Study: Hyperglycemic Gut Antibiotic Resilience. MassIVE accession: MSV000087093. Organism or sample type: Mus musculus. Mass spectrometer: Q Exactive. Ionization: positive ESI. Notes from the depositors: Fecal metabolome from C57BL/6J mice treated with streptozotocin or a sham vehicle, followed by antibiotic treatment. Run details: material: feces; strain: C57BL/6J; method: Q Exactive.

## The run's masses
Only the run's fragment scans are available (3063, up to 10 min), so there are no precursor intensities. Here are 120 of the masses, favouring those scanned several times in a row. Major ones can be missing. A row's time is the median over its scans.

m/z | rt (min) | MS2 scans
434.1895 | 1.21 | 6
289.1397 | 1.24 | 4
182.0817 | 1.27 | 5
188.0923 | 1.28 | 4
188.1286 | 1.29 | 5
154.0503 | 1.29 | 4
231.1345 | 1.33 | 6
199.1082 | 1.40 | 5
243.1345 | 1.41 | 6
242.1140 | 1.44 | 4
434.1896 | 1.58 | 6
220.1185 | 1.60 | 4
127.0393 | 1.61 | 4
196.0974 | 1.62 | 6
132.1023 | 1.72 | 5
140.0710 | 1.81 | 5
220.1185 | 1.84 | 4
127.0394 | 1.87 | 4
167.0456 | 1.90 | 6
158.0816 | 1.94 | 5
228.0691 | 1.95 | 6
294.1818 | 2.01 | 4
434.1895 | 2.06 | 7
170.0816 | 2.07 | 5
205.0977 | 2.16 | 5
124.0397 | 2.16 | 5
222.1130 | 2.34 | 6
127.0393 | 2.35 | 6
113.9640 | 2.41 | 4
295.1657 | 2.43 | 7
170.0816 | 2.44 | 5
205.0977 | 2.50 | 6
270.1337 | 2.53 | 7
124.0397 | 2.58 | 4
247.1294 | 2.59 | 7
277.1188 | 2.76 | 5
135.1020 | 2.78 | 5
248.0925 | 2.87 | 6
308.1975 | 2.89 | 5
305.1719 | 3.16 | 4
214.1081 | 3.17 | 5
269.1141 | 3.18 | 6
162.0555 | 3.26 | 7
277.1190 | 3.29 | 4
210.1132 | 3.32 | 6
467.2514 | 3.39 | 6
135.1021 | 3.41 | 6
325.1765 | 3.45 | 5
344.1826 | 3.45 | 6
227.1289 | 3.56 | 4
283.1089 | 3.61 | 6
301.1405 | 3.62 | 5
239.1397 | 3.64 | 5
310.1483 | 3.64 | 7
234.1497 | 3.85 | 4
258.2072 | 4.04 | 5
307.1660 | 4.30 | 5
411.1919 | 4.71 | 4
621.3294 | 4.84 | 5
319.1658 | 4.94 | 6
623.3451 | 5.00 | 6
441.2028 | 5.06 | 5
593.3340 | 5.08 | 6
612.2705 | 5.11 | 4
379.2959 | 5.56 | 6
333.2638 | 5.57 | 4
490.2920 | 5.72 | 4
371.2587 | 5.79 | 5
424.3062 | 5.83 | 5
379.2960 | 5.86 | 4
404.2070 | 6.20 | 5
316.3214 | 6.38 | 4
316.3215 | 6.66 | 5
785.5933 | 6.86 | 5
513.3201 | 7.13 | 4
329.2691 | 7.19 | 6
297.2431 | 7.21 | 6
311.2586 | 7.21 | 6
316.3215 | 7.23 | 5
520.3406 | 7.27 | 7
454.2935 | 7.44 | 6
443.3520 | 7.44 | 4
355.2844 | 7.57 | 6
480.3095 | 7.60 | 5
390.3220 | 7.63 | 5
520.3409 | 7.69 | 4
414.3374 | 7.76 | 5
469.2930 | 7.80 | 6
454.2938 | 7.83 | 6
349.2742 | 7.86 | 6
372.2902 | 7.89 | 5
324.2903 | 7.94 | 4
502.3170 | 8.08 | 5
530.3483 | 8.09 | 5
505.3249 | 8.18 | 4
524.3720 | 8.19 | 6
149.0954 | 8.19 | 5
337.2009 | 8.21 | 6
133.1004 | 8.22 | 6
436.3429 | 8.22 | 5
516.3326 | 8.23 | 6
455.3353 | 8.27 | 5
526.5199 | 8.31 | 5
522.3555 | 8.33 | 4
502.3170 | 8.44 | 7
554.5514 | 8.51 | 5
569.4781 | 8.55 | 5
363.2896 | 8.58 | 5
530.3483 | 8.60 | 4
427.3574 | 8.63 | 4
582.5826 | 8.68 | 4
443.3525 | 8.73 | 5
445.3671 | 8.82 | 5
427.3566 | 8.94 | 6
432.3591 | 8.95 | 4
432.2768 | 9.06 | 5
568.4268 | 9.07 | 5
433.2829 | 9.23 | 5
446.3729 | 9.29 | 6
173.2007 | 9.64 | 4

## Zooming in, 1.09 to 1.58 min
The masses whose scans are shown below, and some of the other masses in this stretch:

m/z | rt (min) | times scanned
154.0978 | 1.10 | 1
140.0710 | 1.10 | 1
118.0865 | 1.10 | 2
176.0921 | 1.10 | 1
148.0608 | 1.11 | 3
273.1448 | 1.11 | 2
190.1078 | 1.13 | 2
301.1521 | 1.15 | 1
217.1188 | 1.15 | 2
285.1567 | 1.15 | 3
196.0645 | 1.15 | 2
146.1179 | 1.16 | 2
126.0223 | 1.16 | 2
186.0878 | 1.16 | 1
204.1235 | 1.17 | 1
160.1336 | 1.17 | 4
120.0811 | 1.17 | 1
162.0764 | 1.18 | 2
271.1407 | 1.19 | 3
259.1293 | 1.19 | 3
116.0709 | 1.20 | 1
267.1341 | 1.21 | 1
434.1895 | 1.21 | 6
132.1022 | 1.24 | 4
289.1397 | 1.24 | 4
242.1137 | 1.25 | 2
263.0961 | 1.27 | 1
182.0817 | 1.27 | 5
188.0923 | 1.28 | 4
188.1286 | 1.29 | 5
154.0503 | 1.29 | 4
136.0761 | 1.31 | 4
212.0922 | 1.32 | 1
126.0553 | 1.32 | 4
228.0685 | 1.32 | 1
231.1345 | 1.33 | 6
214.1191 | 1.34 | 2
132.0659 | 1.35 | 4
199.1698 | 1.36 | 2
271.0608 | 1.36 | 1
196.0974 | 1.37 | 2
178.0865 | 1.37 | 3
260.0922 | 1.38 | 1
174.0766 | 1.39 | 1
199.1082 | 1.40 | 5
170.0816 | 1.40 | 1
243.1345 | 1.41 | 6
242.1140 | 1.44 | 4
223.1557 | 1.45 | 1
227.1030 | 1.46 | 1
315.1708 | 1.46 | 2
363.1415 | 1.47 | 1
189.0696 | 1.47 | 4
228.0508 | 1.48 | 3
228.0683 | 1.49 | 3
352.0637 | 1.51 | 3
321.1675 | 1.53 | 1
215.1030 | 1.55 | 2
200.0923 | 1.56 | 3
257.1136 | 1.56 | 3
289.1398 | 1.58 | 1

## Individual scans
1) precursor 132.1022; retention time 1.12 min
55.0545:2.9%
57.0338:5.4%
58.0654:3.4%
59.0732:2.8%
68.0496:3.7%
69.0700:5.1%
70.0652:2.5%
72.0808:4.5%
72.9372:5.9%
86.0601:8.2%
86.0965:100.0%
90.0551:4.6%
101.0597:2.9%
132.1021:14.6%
Likely formula C6H13NO2 ([M+H]+, ion C6H14NO2+). Estimated probability 0.98. Likely class: Carboxylic acids and derivatives.
Peak assignments: 132.1021 precursor | 90.0551 C3H8NO2+ loss of C3H6 | 86.0965 C5H12N+ loss of CH2O2 | 86.0601 C4H8NO+ loss of C2H6O | 72.0808 C4H10N+ loss of C2H4O2 | 69.0700 C5H9+ loss of CH5NO2 | 57.0338 C3H5O+ loss of C3H9NO
Chance of each structure for C6H13NO2 [M+H]+: Leucine, CC(C)CC(N)C(=O)O (0.33) | Isoleucine, CCC(C)C(N)C(=O)O (0.14) | none of these (0.53)

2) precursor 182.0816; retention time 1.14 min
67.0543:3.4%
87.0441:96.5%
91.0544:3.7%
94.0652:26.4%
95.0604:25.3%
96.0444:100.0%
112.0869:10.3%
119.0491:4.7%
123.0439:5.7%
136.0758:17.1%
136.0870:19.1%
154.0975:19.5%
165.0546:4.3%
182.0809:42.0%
Composition C9H12NO3+; not identified further. Estimated probability 0.98.
Peak assignments: 182.0809 precursor | 165.0546 C9H9O3+ loss of NH3 | 136.0758 C8H10NO+ loss of CH2O2 | 123.0439 C7H7O2+ loss of C2H5NO | 119.0491 C8H7O+ loss of CH5NO2 | 96.0444 C5H6NO+ loss of C4H6O2 | 94.0652 C6H8N+ loss of C3H4O3 | 87.0441 C4H7O2+ loss of C5H5NO
Chance of each structure for C9H11NO3 [M+H]+: 4-(2-Formyl-1H-pyrrol-1-yl)butanoic acid, O=Cc1cccn1CCCC(=O)O (0.11) | Tyrosine, NC(Cc1ccc(O)cc1)C(=O)O (0.05) | none of these (0.84)

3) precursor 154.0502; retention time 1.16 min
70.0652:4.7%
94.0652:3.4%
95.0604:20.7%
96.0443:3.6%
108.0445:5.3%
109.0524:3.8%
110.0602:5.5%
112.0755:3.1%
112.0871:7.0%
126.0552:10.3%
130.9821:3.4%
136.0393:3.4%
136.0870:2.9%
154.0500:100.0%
Likely formula C7H7NO3 ([M+H]+, ion C7H8NO3+). Estimated probability 0.75.
Peak assignments: 154.0500 precursor | 136.0393 C7H6NO2+ loss of H2O | 126.0552 C6H8NO2+ loss of CO | 110.0602 C6H8NO+ loss of CO2 | 109.0524 C6H7NO+• | 108.0445 C6H6NO+ loss of CH2O2 | 96.0443 C5H6NO+ loss of C2H2O2 | 70.0652 C4H8N+ loss of C3O3

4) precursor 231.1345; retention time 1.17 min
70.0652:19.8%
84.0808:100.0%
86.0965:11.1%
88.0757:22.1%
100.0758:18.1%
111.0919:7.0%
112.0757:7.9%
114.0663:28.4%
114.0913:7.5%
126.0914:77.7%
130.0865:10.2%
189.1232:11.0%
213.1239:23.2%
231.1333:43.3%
[M+H]+ of C10H18N2O4, probably N,N'-Diacetyl-lysine, CC(=O)NCCCCC(NC(C)=O)C(=O)O. Estimated probability 0.74.
Peak assignments: 231.1333 precursor | 213.1239 C10H17N2O3+ loss of H2O | 189.1232 C8H17N2O3+ loss of C2H2O | 130.0865 C6H12NO2+ loss of C4H7NO2 | 126.0914 C7H12NO+ loss of C3H7NO3 | 114.0913 C6H12NO+ loss of C4H7NO3 | 112.0757 C6H10NO+ loss of C4H9NO3 | 111.0919 C6H11N2+ loss of C4H8O4 | 100.0758 C5H10NO+ loss of C5H9NO3 | 88.0757 C4H10NO+ loss of C6H9NO3 | 86.0965 C5H12N+ loss of C5H7NO4 | 84.0808 C5H10N+ loss of C5H9NO4 | 70.0652 C4H8N+ loss of C6H11NO4
Chance of each structure for C10H18N2O4 [M+H]+: N,N'-Diacetyl-lysine, CC(=O)NCCCCC(NC(C)=O)C(=O)O (0.74) | none of these (0.26)

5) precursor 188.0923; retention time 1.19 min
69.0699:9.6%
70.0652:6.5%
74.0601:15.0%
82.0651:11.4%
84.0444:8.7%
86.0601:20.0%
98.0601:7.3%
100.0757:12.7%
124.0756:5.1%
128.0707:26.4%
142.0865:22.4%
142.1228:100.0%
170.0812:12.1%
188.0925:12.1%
Composition C8H14NO4+; not identified further. Estimated probability 0.98.
Peak assignments: 188.0925 precursor | 170.0812 C8H12NO3+ loss of H2O | 142.0865 C7H12NO2+ loss of CH2O2 | 128.0707 C6H10NO2+ loss of C2H4O2 | 124.0756 C7H10NO+ loss of CH2O2 + H2O | 100.0757 C5H10NO+ loss of C3H4O3 | 98.0601 C5H8NO+ loss of C3H6O3 | 86.0601 C4H8NO+ loss of C4H6O3 | 84.0444 C4H6NO+ loss of C4H8O3 | 82.0651 C5H8N+ loss of C3H6O4 | 74.0601 C3H8NO+ loss of C5H6O3 | 70.0652 C4H8N+ loss of C4H6O4 | 69.0699 C5H9+ loss of C3H5NO4
Chance of each structure for C8H15NO5 [M+H-H2O]+: CCC(NC(C(=O)O)C(C)O)C(=O)O (0.16) | none of these (0.84)

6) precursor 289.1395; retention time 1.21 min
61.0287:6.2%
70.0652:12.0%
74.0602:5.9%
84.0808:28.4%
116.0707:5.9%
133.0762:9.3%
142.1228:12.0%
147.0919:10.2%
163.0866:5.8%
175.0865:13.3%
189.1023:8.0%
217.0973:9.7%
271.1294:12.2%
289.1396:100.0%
Likely formula C12H20N2O6 ([M+H]+, ion C12H21N2O6+). Estimated probability 0.99.
Peak assignments: 289.1396 precursor | 271.1294 C12H19N2O5+ loss of H2O | 217.0973 C12H13N2O2+ | 189.1023 C11H13N2O+ | 175.0865 C10H11N2O+ | 163.0866 C9H11N2O+ | 147.0919 C9H11N2+ | 142.1228 C8H16NO+ loss of C4H5NO5 | 133.0762 C8H9N2+ | 116.0707 C5H10NO2+ loss of C7H11NO4 | 84.0808 C5H10N+ | 74.0602 C3H8NO+ | 70.0652 C4H8N+ | 61.0287 C2H5O2+

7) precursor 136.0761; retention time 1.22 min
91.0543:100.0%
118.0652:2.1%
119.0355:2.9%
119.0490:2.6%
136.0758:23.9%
Composition C8H10NO+; not identified further. Estimated probability 1.00.
Peak assignments: 136.0758 precursor | 91.0543 C7H7+ loss of CH3NO

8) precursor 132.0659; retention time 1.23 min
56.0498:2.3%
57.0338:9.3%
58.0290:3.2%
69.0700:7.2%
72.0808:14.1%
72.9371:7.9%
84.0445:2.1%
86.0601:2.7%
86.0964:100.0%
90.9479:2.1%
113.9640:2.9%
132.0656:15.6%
Tentative composition C5H10NO3+. Much of the strong signal is not assigned to this ion.

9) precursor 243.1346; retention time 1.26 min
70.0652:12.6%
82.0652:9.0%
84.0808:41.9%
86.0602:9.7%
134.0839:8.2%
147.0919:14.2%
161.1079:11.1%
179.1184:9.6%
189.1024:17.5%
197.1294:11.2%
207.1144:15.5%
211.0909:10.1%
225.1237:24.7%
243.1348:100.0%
Likely formula C11H18N2O4 ([M+H]+, ion C11H19N2O4+). Estimated probability 0.89.
Peak assignments: 243.1348 precursor | 225.1237 C11H17N2O3+ loss of H2O | 197.1294 C10H17N2O2+ loss of CH2O2 | 189.1024 C11H13N2O+ loss of 3 H2O | 179.1184 C10H15N2O+ loss of CH2O2 + H2O | 161.1079 C10H13N2+ | 147.0919 C9H11N2+ | 134.0839 C8H10N2+• | 86.0602 C4H8NO+ loss of C7H11NO3 | 84.0808 C5H10N+ loss of C6H9NO4 | 82.0652 C5H8N+ loss of C6H11NO4 | 70.0652 C4H8N+ loss of C7H11NO4

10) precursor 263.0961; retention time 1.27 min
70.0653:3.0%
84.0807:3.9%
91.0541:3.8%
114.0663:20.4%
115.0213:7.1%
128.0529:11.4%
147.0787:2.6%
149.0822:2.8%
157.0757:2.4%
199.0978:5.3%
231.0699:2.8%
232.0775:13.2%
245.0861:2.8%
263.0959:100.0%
C12H14N4OS, seen as [M+H]+; assigned to Thiochrome, CC1=C(CCO)SC2=Nc3nc(C)ncc3CN21. Estimated probability 0.98.
Peak assignments: 263.0959 precursor | 245.0861 C12H13N4S+ loss of H2O | 232.0775 C11H12N4S+• | 231.0699 C11H11N4S+ loss of CH4O | 199.0978 C11H11N4+ loss of CH4OS | 157.0757 C10H9N2+ loss of C2H6N2OS | 149.0822 C7H9N4+ loss of C5H6OS | 147.0787 C8H9N3+• | 128.0529 C6H10NS+ loss of C6H5N3O | 115.0213 C5H7OS+ loss of C7H8N4 | 114.0663 C4H8N3O+ loss of C8H7NS | 91.0541 C7H7+ loss of C5H8N4OS | 84.0807 C5H10N+ loss of C7H5N3OS | 70.0653 C4H8N+ loss of C8H7N3OS
Chance of each structure for C12H14N4OS [M+H]+: Thiochrome, CC1=C(CCO)SC2=Nc3nc(C)ncc3CN21 (0.98) | none of these (0.02)

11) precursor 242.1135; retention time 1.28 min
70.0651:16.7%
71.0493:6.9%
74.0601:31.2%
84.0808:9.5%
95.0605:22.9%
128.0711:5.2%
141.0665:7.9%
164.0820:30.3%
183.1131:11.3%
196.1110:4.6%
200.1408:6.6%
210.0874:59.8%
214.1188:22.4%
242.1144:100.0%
Likely formula C10H15N3O4 ([M+H]+, ion C10H16N3O4+). Estimated probability 0.83. Likely class: Carboxylic acids and derivatives.
Peak assignments: 242.1144 precursor | 214.1188 C9H16N3O3+ loss of CO | 210.0874 C9H12N3O3+ loss of CH4O | 183.1131 C9H15N2O2+ loss of CHNO2 | 164.0820 C8H10N3O+ loss of C2H6O3 | 141.0665 C6H9N2O2+ loss of C4H7NO2 | 128.0711 C6H10NO2+ loss of C4H6N2O2 | 95.0605 C5H7N2+ loss of C5H9NO4 | 84.0808 C5H10N+ loss of C5H6N2O4 | 74.0601 C3H8NO+ loss of C7H8N2O3 | 71.0493 C4H7O+ loss of C6H9N3O3 | 70.0651 C4H8N+ loss of C6H8N2O4
Chance of each structure for C10H15N3O4 [M+H]+: COCC(NC(=O)C1CCCN1C#N)C(=O)O (in silico) (0.08) | 2-imino-3-methylene-5-(carboxy-threoninyl)pyrrolidine, C=C1CC(C(=O)NC(C(=O)O)C(C)O)NC1=N (0.04) | none of these (0.88)

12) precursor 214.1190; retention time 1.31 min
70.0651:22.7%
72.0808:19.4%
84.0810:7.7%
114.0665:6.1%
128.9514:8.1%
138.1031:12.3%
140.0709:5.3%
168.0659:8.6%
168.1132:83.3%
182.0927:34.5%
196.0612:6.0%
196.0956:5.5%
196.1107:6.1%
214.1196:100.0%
Composition C9H16N3O3+; not identified further. Estimated probability 1.00.
Peak assignments: 214.1196 precursor | 182.0927 C8H12N3O2+ loss of CH4O | 168.1132 C8H14N3O+ loss of CH2O2 | 168.0659 C8H10NO3+ loss of CH6N2 | 140.0709 C7H10NO2+ loss of C2H6N2O | 138.1031 C7H12N3+ loss of C2H4O3 | 114.0665 C4H8N3O+ loss of C5H8O2 | 84.0810 C5H10N+ loss of C4H6N2O3 | 72.0808 C4H10N+ loss of C5H6N2O3 | 70.0651 C4H8N+ loss of C5H8N2O3

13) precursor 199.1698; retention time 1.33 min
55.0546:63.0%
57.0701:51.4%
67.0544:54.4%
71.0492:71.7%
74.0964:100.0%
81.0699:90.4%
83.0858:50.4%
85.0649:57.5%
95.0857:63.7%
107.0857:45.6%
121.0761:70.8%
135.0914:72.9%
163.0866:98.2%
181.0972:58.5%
Fragments with one fitting formula: 95.0857 C7H11+, 85.0649 C5H9O+, 83.0858 C6H11+, 81.0699 C6H9+, 71.0492 C4H7O+, 67.0544 C5H7+, 57.0701 C4H9+, 55.0546 C4H7+.

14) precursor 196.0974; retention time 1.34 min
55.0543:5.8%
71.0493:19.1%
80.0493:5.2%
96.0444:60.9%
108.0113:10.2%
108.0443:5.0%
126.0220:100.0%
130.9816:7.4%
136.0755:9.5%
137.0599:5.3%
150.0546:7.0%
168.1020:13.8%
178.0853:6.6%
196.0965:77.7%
Composition C10H14NO3+; not identified further.

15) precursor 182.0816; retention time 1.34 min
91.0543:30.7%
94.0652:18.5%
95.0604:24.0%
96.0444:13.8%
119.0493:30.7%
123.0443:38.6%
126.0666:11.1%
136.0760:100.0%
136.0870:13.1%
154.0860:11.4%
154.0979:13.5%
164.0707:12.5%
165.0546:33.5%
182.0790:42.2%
Likely formula C9H11NO3 ([M+H]+, ion C9H12NO3+). This scan alone may not settle the call. Estimated probability 0.80.
Peak assignments: 165.0546 C9H9O3+ loss of NH3 | 164.0707 C9H10NO2+ loss of H2O | 154.0860 C8H12NO2+ loss of CO | 136.0760 C8H10NO+ loss of CH2O2 | 123.0443 C7H7O2+ loss of C2H5NO | 119.0493 C8H7O+ loss of CH5NO2 | 96.0444 C5H6NO+ loss of C4H6O2 | 94.0652 C6H8N+ loss of C3H4O3 | 91.0543 C7H7+ loss of C2H5NO3
Chance of each structure for C9H11NO3 [M+H]+: Tyrosine, NC(Cc1ccc(O)cc1)C(=O)O (0.25) | o-Tyrosine, NC(Cc1ccccc1O)C(=O)O (0.05) | 2-amino-3-(3-oxocyclohexa-1,5-dien-1-yl)propanoic acid, NC(CC1=CC(=O)CC=C1)C(=O)O (0.05) | 1-[(1E)-buta-1,3-dienyl]-5-oxopyrrolidine-2-carboxylic acid, C=CC=CN1C(=O)CCC1C(=O)O (0.03) | none of these (0.62)

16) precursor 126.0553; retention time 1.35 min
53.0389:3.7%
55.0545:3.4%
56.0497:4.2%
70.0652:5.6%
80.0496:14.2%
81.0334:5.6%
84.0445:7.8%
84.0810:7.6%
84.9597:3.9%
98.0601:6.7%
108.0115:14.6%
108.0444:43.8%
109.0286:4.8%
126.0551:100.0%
Likely formula C6H7NO2 ([M+H]+, ion C6H8NO2+). Estimated probability 0.92.
Peak assignments: 126.0551 precursor | 109.0286 C6H5O2+ loss of NH3 | 108.0444 C6H6NO+ loss of H2O | 98.0601 C5H8NO+ loss of CO | 84.0445 C4H6NO+ loss of C2H2O | 81.0334 C5H5O+ loss of CH3NO | 80.0496 C5H6N+ loss of CH2O2 | 70.0652 C4H8N+ loss of C2O2 | 56.0497 C3H6N+ loss of C3H2O2 | 55.0545 C4H7+ loss of C2HNO2 | 53.0389 C4H5+ loss of C2H3NO2
Chance of each structure for C6H7NO2 [M+H]+: 4-Aminocatechol, Nc1ccc(O)c(O)c1 (0.07) | 3-aminobenzene-1,2-diol, Nc1cccc(O)c1O (0.03) | 4-aminobenzene-1,3-diol, Nc1ccc(O)cc1O (0.03) | none of these (0.87)

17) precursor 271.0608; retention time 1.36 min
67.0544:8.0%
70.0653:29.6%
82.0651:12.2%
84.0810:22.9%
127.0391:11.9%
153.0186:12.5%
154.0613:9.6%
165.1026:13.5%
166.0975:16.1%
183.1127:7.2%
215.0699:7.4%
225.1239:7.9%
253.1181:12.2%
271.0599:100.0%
Fragments with one fitting formula: 166.0975 C8H12N3O+, 154.0613 C6H8N3O2+, 84.0810 C5H10N+, 82.0651 C5H8N+, 70.0653 C4H8N+, 67.0544 C5H7+. Often a marker: 84.0810 (lysine or pipecolate immonium), 70.0653 (proline immonium); isomers are possible.

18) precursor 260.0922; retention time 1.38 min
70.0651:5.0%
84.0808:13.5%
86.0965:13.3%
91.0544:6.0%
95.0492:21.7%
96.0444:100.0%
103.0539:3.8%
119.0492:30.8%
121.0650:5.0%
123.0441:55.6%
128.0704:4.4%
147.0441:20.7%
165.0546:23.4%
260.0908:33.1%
Likely formula C14H14NO4 ([M]+, ion C14H14NO4+). Estimated probability 0.92.
Peak assignments: 260.0908 precursor | 165.0546 C9H9O3+ loss of C5H5NO | 147.0441 C9H7O2+ loss of C5H7NO2 | 128.0704 C6H10NO2+ loss of C8H4O2 | 123.0441 C7H7O2+ loss of C7H7NO2 | 121.0650 C8H9O+ loss of C6H5NO3 | 119.0492 C8H7O+ loss of C6H7NO3 | 96.0444 C5H6NO+ loss of C9H8O3 | 95.0492 C6H7O+ loss of C8H7NO3 | 91.0544 C7H7+ loss of C7H7NO4 | 70.0651 C4H8N+ loss of C10H6O4
Chance of each structure for C14H14NO4 [M]+: O=C(O)C(Cc1ccc(O)cc1)[n+]1cccc(O)c1 (in silico) (0.22) | none of these (0.78)

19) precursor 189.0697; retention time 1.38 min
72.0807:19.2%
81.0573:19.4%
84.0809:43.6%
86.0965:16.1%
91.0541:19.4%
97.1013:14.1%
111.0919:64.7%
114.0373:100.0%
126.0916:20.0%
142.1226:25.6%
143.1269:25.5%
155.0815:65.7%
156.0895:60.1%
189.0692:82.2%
Neutral losses: H2S to 155.0815, C2H5NO2 to 114.0373. Fragments with one fitting formula: 126.0916 C7H12NO+, 111.0919 C6H11N2+, 97.1013 C7H13+, 86.0965 C5H12N+, 84.0809 C5H10N+, 72.0807 C4H10N+. Often a marker: 86.0965 (leucine or isoleucine immonium), 84.0809 (lysine or pipecolate immonium); isomers are possible. Formula candidates: C7H13N2O2S+, score 0.40.

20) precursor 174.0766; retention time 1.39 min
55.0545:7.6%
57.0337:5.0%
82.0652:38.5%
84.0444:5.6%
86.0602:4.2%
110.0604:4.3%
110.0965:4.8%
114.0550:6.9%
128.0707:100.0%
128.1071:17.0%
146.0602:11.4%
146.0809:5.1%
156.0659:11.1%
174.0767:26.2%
Likely formula C7H11NO4 ([M+H]+, ion C7H12NO4+). Estimated probability 0.81.
Peak assignments: 174.0767 precursor | 156.0659 C7H10NO3+ loss of H2O | 146.0809 C6H12NO3+ loss of CO | 128.0707 C6H10NO2+ loss of CH2O2 | 114.0550 C5H8NO2+ loss of C2H4O2 | 110.0604 C6H8NO+ loss of CH2O2 + H2O | 86.0602 C4H8NO+ loss of C3H4O3 | 84.0444 C4H6NO+ loss of C3H6O3 | 82.0652 C5H8N+ loss of C2H4O4 | 57.0337 C3H5O+ loss of C4H7NO3 | 55.0545 C4H7+ loss of C3H5NO4

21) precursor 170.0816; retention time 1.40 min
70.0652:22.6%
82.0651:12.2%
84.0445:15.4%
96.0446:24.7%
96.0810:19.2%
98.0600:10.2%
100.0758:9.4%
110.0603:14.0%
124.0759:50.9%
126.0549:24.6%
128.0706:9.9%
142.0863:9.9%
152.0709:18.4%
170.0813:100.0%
Composition C8H12NO3+; not identified further. Estimated probability 1.00.
Peak assignments: 170.0813 precursor | 152.0709 C8H10NO2+ loss of H2O | 142.0863 C7H12NO2+ loss of CO | 128.0706 C6H10NO2+ loss of C2H2O | 126.0549 C6H8NO2+ loss of C2H4O | 124.0759 C7H10NO+ loss of CH2O2 | 110.0603 C6H8NO+ loss of C2H4O2 | 100.0758 C5H10NO+ loss of C3H2O2 | 98.0600 C5H8NO+ loss of C3H4O2 | 96.0810 C6H10N+ loss of C2H2O3 | 96.0446 C5H6NO+ loss of C3H6O2 | 84.0445 C4H6NO+ loss of C4H6O2 | 82.0651 C5H8N+ loss of C3H4O3 | 70.0652 C4H8N+ loss of C4H4O3

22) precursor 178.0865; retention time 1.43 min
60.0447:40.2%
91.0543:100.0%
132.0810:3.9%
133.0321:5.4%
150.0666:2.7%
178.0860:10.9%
Composition C10H12NO2+; not identified further. Estimated probability 1.00.
Peak assignments: 178.0860 precursor | 91.0543 C7H7+ loss of C3H5NO2 | 60.0447 C2H6NO+ loss of C8H6O
Chance of each structure for C10H11NO2 [M+H]+: benzylpenilloaldehyde, O=CCNC(=O)Cc1ccccc1 (0.06) | N-formyl-N-methyl-2-phenylacetamide, CN(C=O)C(=O)Cc1ccccc1 (0.04) | none of these (0.90)

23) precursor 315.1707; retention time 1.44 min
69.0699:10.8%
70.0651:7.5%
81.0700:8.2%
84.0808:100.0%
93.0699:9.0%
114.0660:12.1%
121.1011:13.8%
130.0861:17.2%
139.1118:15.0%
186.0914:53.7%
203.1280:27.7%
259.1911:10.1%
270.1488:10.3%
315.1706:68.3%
Neutral losses: CH3NO to 270.1488. Formula candidates: C18H23N2O3+, score 0.51. The first would be C18H22N2O3 as [M+H]+. Under C18H23N2O3+: fragments: 270.1488 C17H20NO2+, 186.0914 C12H12NO+, 139.1118 C9H15O+, 130.0861 C6H12NO2+, 121.1011 C9H13+, 93.0699 C7H9+, 84.0808 C5H10N+, 81.0700 C6H9+, 70.0651 C4H8N+, 69.0699 C5H9+.

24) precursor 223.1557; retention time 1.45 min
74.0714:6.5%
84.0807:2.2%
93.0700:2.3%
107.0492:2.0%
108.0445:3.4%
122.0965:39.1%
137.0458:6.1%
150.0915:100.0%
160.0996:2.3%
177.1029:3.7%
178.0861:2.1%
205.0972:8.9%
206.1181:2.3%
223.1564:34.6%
Tentative composition C11H19N4O+. Estimated probability 0.66.
Peak assignments: 223.1564 precursor | 150.0915 C9H12NO+ loss of C2H7N3 | 137.0458 C5H5N4O+ loss of C6H14 | 122.0965 C8H12N+ loss of C3H7N3O

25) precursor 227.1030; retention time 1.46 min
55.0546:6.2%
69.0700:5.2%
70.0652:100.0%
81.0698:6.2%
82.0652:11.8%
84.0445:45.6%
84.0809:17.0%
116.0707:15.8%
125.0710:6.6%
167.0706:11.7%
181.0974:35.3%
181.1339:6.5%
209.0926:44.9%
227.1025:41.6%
Tentatively Cyclo(Pro-Glu), O=C(O)CCC1NC(=O)C2CCCN2C1=O or a related isomer (C10H14N2O4, [M+H]+). Estimated probability 0.68.
Peak assignments: 227.1025 precursor | 209.0926 C10H13N2O3+ loss of H2O | 181.0974 C9H13N2O2+ loss of CH2O2 | 167.0706 C9H11O3+ loss of CH4N2O | 125.0710 C6H9N2O+ loss of C4H6O3 | 116.0707 C5H10NO2+ loss of C5H5NO2 | 84.0809 C5H10N+ loss of C5H5NO4 | 84.0445 C4H6NO+ loss of C6H9NO3 | 82.0652 C5H8N+ loss of C5H7NO4 | 81.0698 C6H9+ loss of C4H6N2O4 | 70.0652 C4H8N+ loss of C6H7NO4 | 69.0700 C5H9+ loss of C5H6N2O4 | 55.0546 C4H7+ loss of C6H8N2O4

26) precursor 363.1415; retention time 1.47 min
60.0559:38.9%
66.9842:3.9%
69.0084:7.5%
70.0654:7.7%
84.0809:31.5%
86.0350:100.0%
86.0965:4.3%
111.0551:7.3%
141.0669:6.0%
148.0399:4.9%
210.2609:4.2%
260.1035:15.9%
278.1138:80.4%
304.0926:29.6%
Fragments with one fitting formula: 111.0551 C5H7N2O+, 84.0809 C5H10N+, 70.0654 C4H8N+, 69.0084 C2HN2O+. Often a marker: 84.0809 (lysine or pipecolate immonium); isomers are possible. Formula candidates: C15H19N6O5+, score 0.41.

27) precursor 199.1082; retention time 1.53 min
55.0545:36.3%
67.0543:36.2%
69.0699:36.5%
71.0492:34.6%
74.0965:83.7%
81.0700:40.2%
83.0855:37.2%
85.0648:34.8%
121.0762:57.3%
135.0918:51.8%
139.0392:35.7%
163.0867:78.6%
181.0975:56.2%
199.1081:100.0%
Likely formula C9H14N2O3 ([M+H]+, ion C9H15N2O3+). Estimated probability 0.91.
Peak assignments: 199.1081 precursor | 181.0975 C9H13N2O2+ loss of H2O | 163.0867 C9H11N2O+ loss of 2 H2O | 139.0392 C7H7O3+ loss of C2H8N2 | 135.0918 C8H11N2+ loss of CH2O2 + H2O | 121.0762 C7H9N2+ loss of C2H6O3 | 85.0648 C5H9O+ loss of C4H6N2O2 | 83.0855 C6H11+ loss of C3H4N2O3 | 81.0700 C6H9+ loss of C3H6N2O3 | 74.0965 C4H12N+ loss of C5H3NO3 | 71.0492 C4H7O+ loss of C5H8N2O2 | 69.0699 C5H9+ loss of C4H6N2O3 | 67.0543 C5H7+ loss of C4H8N2O3 | 55.0545 C4H7+ loss of C5H8N2O3
Chance of each structure for C9H14N2O3 [M+H]+: 2-Methyl-3-(2',3',4'-trihydroxybutyl)pyrazine, Cc1nccnc1CC(O)C(O)CO (0.28) | 4-(6-methylpyrazin-2-yl)butane-1,2,3-triol, Cc1cncc(CC(O)C(O)CO)n1 (0.12) | none of these (0.60)

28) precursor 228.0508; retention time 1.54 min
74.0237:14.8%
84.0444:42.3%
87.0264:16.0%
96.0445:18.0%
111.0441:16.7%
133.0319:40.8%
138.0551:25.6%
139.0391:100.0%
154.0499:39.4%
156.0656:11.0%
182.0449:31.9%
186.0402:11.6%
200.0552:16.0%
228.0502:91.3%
Tentative composition C9H10NO6+. Estimated probability 0.76.
Peak assignments: 228.0502 precursor | 200.0552 C8H10NO5+ loss of CO | 186.0402 C7H8NO5+ loss of C2H2O | 182.0449 C8H8NO4+ loss of CH2O2 | 156.0656 C7H10NO3+ loss of C2O3 | 154.0499 C7H8NO3+ loss of C2H2O3 | 139.0391 C7H7O3+ loss of C2H3NO3 | 138.0551 C7H8NO2+ loss of C2H2O4 | 111.0441 C6H7O2+ loss of C3H3NO4 | 96.0445 C5H6NO+ loss of C4H4O5 | 84.0444 C4H6NO+ loss of C5H4O5 | 74.0237 C2H4NO2+ loss of C7H6O4

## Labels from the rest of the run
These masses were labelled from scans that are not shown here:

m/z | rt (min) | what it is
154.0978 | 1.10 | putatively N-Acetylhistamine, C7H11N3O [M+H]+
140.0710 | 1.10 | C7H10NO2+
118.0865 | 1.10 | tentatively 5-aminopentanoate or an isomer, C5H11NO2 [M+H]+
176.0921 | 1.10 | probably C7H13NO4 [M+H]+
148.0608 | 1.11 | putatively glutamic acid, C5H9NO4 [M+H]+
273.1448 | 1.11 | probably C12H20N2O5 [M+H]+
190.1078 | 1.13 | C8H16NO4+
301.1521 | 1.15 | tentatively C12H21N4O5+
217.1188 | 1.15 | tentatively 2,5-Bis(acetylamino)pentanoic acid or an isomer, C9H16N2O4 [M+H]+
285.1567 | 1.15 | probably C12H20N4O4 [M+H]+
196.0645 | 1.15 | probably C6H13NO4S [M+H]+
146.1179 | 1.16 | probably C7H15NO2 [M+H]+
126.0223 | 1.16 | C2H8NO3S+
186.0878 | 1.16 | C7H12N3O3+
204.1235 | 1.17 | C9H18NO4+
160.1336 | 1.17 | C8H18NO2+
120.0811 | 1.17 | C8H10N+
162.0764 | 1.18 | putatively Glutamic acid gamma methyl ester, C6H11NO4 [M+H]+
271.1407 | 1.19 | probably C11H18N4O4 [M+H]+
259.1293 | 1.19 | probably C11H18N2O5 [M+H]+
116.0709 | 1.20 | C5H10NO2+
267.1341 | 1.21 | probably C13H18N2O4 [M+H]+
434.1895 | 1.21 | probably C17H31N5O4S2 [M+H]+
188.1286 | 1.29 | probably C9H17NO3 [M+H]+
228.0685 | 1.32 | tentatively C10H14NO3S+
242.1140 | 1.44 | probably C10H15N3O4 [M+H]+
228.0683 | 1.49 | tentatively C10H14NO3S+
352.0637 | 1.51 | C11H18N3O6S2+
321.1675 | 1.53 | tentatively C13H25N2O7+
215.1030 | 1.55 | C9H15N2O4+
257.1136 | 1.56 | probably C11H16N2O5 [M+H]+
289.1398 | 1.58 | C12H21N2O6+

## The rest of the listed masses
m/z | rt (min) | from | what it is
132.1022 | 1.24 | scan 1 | probably C6H13NO2 [M+H]+
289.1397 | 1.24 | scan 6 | probably C12H20N2O6 [M+H]+
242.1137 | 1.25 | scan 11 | probably C10H15N3O4 [M+H]+
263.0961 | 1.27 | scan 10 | Thiochrome, C12H14N4OS [M+H]+
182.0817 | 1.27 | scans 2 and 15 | probably C9H11NO3 [M+H]+
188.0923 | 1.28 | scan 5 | C8H14NO4+
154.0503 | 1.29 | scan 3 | probably C7H7NO3 [M+H]+
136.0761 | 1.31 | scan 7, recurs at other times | C8H10NO+ (perhaps background, or a peak's tail)
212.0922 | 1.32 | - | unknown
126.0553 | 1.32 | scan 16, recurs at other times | probably C6H7NO2 [M+H]+ (perhaps background, or a peak's tail)
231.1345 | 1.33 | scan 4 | likely N,N'-Diacetyl-lysine, C10H18N2O4 [M+H]+
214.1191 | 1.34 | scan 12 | C9H16N3O3+
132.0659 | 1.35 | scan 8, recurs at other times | tentatively C5H10NO3+ (the spectrum may be mixed) (perhaps background, or a peak's tail)
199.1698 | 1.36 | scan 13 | unknown
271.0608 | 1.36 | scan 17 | unknown
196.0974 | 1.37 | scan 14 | probably C10H14NO3+
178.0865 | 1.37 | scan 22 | C10H12NO2+
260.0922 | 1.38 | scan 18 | probably C14H14NO4 [M]+
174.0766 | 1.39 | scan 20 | probably C7H11NO4 [M+H]+
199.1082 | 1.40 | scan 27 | probably C9H14N2O3 [M+H]+
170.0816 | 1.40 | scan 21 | C8H12NO3+
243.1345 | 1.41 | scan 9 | probably C11H18N2O4 [M+H]+
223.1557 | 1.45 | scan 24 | tentatively C11H19N4O+
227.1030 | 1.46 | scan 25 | tentatively Cyclo(Pro-Glu) or an isomer, C10H14N2O4 [M+H]+
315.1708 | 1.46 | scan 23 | unknown
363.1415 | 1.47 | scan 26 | unknown
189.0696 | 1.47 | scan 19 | unknown
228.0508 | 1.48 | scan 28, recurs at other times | tentatively C9H10NO6+ (perhaps background, or a peak's tail)
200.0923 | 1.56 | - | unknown